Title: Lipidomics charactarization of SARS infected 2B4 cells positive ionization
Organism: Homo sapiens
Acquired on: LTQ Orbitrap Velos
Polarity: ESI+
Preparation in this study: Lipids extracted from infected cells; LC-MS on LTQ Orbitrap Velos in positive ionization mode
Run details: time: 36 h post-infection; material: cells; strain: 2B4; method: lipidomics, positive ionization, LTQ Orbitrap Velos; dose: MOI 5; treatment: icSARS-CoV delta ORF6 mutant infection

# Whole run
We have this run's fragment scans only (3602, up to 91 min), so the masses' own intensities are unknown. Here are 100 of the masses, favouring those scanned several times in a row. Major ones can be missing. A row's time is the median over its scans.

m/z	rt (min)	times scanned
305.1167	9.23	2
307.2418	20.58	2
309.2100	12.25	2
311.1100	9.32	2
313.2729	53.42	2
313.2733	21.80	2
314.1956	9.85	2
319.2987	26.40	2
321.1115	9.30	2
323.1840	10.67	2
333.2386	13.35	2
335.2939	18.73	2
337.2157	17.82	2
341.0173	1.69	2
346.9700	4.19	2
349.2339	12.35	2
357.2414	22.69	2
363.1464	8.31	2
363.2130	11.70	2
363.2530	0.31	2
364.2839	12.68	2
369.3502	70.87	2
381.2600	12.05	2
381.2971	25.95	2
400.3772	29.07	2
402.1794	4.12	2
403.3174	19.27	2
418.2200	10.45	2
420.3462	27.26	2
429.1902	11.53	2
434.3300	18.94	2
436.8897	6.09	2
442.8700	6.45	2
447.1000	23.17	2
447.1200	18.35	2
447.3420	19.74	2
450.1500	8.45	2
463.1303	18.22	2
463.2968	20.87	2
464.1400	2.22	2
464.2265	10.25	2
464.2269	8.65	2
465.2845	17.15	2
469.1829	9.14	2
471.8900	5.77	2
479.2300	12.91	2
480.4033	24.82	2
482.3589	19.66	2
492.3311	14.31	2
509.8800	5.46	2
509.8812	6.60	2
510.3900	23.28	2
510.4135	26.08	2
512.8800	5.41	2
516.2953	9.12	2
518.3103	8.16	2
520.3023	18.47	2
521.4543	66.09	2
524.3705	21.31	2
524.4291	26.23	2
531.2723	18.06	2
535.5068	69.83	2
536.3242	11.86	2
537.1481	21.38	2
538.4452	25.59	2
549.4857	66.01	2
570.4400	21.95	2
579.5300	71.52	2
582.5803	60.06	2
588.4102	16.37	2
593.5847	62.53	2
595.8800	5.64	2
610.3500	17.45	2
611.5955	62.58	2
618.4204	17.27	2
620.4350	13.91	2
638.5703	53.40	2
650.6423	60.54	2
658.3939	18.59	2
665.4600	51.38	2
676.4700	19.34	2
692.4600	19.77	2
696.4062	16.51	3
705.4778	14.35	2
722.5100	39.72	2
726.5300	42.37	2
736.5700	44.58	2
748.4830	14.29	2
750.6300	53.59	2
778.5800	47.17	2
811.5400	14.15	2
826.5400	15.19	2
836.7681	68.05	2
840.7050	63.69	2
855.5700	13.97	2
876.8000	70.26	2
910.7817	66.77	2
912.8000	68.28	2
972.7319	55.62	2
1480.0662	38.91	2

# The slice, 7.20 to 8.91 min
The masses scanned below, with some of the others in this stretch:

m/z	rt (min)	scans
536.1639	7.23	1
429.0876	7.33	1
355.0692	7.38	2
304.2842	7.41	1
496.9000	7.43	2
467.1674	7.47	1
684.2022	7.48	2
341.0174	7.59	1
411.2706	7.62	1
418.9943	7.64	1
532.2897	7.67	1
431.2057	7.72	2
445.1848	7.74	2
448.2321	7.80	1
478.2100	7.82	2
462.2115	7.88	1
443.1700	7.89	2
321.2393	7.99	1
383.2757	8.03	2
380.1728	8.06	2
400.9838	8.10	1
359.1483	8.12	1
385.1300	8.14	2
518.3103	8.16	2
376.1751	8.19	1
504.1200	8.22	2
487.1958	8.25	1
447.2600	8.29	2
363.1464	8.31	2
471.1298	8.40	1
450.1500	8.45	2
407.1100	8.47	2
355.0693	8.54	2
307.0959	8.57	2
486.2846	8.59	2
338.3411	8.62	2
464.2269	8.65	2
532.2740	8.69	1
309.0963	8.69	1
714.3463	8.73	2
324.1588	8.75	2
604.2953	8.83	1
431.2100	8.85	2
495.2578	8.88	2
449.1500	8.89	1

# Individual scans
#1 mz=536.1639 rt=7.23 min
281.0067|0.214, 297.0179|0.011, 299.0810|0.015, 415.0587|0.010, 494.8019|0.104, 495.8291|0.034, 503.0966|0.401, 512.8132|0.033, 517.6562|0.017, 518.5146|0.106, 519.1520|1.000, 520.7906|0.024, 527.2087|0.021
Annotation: Reads as siloxane background ion. A better scan would help confirm this.

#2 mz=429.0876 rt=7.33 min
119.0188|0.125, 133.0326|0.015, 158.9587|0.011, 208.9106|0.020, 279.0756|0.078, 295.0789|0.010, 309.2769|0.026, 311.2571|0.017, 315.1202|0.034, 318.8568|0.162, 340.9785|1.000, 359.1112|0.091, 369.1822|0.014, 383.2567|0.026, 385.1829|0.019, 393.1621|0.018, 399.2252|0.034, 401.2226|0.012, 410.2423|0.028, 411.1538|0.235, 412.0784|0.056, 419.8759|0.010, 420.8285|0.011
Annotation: Reads as siloxane background ion. A better scan would help confirm this.

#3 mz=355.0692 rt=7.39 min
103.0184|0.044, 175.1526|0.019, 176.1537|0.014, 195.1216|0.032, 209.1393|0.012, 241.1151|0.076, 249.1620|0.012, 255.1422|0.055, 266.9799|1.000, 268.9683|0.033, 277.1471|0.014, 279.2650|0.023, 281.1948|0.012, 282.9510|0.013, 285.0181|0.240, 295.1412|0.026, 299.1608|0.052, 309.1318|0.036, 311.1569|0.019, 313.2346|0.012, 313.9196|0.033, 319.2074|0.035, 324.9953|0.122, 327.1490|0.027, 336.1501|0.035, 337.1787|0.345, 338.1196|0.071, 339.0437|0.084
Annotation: Reads as siloxane background ion. A better scan would help confirm this.

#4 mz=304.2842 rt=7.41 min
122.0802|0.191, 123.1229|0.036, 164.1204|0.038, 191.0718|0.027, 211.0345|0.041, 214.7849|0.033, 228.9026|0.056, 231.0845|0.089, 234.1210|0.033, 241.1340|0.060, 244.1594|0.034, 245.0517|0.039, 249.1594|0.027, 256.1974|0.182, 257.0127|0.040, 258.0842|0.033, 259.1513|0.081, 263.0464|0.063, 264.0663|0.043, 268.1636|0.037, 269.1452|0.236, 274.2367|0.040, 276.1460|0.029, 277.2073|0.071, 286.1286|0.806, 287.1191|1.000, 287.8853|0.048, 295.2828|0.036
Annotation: Composition C17H38NO3+; not identified further. A better scan would help confirm this. Much of the strong signal is not assigned to this ion.

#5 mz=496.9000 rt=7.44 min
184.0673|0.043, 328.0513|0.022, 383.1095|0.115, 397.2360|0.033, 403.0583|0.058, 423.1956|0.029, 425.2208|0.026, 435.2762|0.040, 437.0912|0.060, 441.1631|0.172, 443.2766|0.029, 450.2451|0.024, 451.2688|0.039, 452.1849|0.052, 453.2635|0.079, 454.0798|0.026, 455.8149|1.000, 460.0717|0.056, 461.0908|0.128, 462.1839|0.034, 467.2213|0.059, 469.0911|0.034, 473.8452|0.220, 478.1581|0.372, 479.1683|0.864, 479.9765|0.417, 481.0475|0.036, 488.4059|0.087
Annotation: Reads as inorganic or metal-containing ion. A better scan would help confirm this.

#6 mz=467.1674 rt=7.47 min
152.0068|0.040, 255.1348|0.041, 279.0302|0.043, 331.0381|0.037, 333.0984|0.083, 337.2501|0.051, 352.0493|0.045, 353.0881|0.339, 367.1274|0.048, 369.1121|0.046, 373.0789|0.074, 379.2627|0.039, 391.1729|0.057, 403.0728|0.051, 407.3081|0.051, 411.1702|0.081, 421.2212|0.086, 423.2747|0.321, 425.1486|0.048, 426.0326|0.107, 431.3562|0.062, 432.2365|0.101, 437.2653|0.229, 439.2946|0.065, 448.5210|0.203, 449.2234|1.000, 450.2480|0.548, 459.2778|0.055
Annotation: Best ion formula, uncertain: C24H28NaO8+. A better scan would help confirm this. Much of the strong signal is not assigned to this ion.

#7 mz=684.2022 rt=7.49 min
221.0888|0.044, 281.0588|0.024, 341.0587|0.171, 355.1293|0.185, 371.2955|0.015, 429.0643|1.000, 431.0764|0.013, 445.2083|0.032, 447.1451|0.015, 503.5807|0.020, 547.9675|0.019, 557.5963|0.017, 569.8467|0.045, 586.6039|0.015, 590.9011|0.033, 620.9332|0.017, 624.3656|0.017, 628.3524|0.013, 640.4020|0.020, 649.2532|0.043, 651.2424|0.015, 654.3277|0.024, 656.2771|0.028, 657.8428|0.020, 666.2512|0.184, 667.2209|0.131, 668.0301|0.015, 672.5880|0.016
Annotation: Reads as siloxane background ion. A better scan would help confirm this.

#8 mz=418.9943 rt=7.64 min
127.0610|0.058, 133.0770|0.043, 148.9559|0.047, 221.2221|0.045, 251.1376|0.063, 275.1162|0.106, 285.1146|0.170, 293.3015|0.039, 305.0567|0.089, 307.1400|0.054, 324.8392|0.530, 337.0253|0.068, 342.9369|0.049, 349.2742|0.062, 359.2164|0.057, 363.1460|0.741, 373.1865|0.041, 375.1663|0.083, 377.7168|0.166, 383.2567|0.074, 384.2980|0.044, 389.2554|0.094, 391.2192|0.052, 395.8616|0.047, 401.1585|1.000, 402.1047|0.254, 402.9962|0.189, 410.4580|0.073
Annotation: Reads as inorganic or metal-containing ion. A better scan would help confirm this.

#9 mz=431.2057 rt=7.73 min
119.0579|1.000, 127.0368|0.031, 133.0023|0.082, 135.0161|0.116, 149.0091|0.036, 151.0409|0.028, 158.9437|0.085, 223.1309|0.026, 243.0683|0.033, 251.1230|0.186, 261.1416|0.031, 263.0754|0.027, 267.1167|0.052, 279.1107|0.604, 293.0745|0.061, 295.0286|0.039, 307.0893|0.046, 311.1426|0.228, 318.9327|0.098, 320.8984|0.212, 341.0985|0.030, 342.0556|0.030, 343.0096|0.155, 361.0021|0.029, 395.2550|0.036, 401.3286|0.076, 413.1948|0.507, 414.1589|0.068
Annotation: Composition C24H31O7+; not identified further. A better scan would help confirm this. Much of the strong signal is not assigned to this ion.

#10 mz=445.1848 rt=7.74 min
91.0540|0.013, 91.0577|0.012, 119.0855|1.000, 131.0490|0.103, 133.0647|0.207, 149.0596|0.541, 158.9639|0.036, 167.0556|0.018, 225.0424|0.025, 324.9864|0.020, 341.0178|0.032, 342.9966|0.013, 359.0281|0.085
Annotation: C24H29O8+; most likely C24H28O8 as [M+H]+. No structure assigned.
Fragment ions: 149.0596 C9H9O2+; 133.0647 C9H9O+; 131.0490 C9H7O+; 119.0855 C9H11+

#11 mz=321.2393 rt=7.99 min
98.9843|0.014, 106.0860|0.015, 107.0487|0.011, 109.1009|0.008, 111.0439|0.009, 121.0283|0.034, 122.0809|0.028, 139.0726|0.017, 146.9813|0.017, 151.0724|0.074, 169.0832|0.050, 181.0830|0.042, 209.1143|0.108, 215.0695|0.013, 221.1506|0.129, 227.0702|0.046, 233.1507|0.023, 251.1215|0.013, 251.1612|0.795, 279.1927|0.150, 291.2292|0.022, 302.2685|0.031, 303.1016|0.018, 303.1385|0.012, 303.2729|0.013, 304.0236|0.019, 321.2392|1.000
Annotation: Losses from the precursor: C3H6 to 279.1927. Tentative formulas, best first: C18H34NaO3+ 0.12. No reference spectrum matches.

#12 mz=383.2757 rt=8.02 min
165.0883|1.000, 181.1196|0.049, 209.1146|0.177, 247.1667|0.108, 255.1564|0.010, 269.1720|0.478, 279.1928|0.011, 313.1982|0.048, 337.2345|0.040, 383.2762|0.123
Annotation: Tentative formulas, best first: C20H40NaO5+ 0.09. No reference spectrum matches.

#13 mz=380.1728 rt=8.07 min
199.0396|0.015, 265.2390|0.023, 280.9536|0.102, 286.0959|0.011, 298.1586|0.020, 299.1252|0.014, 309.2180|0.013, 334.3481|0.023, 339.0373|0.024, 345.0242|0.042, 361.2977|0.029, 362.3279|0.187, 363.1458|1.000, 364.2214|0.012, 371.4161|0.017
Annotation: Best ion formula, uncertain: C19H27ClN3O3+.
Fragment ions: 363.1458 C19H24ClN2O3+ (loss of NH3)

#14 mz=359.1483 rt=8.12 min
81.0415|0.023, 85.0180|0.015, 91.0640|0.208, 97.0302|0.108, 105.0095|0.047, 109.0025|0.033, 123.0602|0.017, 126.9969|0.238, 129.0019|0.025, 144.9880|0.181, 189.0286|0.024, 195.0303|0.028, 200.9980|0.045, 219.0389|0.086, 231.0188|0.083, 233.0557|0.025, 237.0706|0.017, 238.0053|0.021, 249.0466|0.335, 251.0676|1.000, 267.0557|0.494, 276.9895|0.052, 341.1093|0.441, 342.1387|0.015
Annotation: Best ion formula, uncertain: C20H23O6+. A better scan would help confirm this. Much of the strong signal is not assigned to this ion.

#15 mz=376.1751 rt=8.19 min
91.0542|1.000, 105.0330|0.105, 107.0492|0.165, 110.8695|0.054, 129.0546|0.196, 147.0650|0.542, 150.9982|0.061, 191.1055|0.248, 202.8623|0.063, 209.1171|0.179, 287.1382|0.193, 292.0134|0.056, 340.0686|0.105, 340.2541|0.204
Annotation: C20H26NO6+; most likely C20H22O6 as [M+NH4]+. No structure assigned.
Fragment ions: 209.1171 C12H17O3+ (loss of C8H9NO3); 191.1055 C12H15O2+ (loss of C8H11NO4); 147.0650 C6H11O4+; 129.0546 C6H9O3+; 107.0492 C7H7O+; 105.0330 C7H5O+; 91.0542 C7H7+
Structure candidates for C20H22O6 [M+NH4]+, most likely first: OCC(O)C1OC(c2ccccc2)OC2COC(c3ccccc3)OC21: 0.13; OC1COC(c2ccccc2)OC1C(O)C1COC(c2ccccc2)O1: 0.08; OCC1OC(c2ccccc2)OC2C(CO)OC(c3ccccc3)OC12: 0.08; OC(C1COC(c2ccccc2)O1)C(O)C1COC(c2ccccc2)O1: 0.07; OC1COC(c2ccccc2)OC(C2COC(c3ccccc3)O2)C1O: 0.05; other: 0.59

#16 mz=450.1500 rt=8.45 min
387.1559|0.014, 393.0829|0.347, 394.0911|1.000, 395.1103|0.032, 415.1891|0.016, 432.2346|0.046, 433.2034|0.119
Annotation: Tentative formulas, best first: C23H23F3NO5+ 0.18; C23H25NNaO7+ 0.18. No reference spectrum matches.

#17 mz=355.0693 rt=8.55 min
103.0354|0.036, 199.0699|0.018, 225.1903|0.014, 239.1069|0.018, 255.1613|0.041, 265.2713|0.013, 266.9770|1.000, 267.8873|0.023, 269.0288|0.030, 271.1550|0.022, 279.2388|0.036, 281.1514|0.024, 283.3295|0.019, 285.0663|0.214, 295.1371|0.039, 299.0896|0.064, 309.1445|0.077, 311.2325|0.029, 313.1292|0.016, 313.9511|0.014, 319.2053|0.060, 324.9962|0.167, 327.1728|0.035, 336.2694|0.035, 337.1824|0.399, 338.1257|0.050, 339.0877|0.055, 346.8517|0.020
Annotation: Reads as siloxane background ion. A better scan would help confirm this.

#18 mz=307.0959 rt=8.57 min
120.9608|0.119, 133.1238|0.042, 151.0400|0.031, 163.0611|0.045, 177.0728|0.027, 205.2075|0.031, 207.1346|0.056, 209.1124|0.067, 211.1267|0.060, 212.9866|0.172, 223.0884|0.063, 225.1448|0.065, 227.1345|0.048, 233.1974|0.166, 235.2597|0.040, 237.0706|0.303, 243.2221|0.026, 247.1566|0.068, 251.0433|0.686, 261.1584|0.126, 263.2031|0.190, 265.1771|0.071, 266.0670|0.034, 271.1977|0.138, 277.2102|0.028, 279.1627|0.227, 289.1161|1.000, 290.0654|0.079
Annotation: Composition C19H15O4+; not identified further. A better scan would help confirm this. Much of the strong signal is not assigned to this ion.

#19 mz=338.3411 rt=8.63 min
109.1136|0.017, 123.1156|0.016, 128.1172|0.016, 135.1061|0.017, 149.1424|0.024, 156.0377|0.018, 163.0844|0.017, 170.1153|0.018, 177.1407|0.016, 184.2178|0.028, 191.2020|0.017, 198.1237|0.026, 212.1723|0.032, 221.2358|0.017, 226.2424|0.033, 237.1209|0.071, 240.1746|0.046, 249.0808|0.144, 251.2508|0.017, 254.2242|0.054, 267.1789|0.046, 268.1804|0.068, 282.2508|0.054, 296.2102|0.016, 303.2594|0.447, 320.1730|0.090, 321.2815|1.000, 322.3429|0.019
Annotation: Composition C22H44NO+; not identified further. A better scan would help confirm this. Much of the strong signal is not assigned to this ion.

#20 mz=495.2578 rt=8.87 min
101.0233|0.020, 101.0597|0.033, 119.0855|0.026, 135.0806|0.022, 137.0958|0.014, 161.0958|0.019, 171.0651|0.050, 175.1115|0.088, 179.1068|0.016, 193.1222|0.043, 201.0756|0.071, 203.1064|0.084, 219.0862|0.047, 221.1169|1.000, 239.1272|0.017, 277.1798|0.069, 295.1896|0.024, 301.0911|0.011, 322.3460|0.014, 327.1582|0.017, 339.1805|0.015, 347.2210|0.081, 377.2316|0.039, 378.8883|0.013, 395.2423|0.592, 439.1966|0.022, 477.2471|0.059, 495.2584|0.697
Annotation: The ion is best explained as C26H39O9+.
Fragment ions: 495.2584 C26H39O9+ precursor; 477.2471 C26H37O8+ (loss of H2O); 395.2423 C22H35O6+ (loss of C4H4O3); 347.2210 C21H31O4+ (loss of C5H8O5); 277.1798 C17H25O3+; 221.1169 C13H17O3+; 219.0862 C9H15O6+; 203.1064 C13H15O2+; 201.0756 C9H13O5+; 193.1222 C12H17O2+; 175.1115 C12H15O+; 171.0651 C8H11O4+

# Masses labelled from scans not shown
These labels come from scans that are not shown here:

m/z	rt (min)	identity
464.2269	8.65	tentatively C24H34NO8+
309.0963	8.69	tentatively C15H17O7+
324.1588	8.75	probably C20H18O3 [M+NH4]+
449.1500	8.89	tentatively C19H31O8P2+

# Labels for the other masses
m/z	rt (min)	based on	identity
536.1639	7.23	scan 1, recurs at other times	probably a siloxane background ion (perhaps background, or a peak's tail)
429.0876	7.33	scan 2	probably a siloxane background ion
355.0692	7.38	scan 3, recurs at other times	probably a siloxane background ion (perhaps background, or a peak's tail)
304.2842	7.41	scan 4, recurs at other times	probably C17H38NO3+ (the spectrum may be mixed) (perhaps background, or a peak's tail)
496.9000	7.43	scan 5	probably an inorganic or metal-containing ion
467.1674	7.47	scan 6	tentatively C24H28NaO8+ (the spectrum may be mixed)
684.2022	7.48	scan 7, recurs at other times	probably a siloxane background ion (perhaps background, or a peak's tail)
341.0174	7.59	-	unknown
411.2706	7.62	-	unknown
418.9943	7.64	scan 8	probably an inorganic or metal-containing ion
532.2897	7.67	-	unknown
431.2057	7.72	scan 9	probably C24H31O7+ (the spectrum may be mixed)
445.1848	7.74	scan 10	probably C24H28O8 [M+H]+
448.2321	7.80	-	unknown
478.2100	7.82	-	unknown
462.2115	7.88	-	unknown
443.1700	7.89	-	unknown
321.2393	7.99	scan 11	unknown
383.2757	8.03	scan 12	unknown
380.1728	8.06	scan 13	tentatively C19H27ClN3O3+
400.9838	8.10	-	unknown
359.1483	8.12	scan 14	tentatively C20H23O6+ (the spectrum may be mixed)
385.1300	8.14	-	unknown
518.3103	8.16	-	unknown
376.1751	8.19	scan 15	probably C20H22O6 [M+NH4]+
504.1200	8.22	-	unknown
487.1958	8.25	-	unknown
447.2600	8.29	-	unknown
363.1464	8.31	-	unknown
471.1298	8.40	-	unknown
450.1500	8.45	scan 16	unknown
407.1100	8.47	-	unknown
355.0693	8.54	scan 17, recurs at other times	probably a siloxane background ion (perhaps background, or a peak's tail)
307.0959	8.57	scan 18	probably C19H15O4+ (the spectrum may be mixed)
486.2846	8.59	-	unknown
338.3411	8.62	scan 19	probably C22H44NO+ (the spectrum may be mixed)
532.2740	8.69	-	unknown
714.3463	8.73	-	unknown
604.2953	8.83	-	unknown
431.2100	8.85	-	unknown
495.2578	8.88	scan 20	C26H39O9+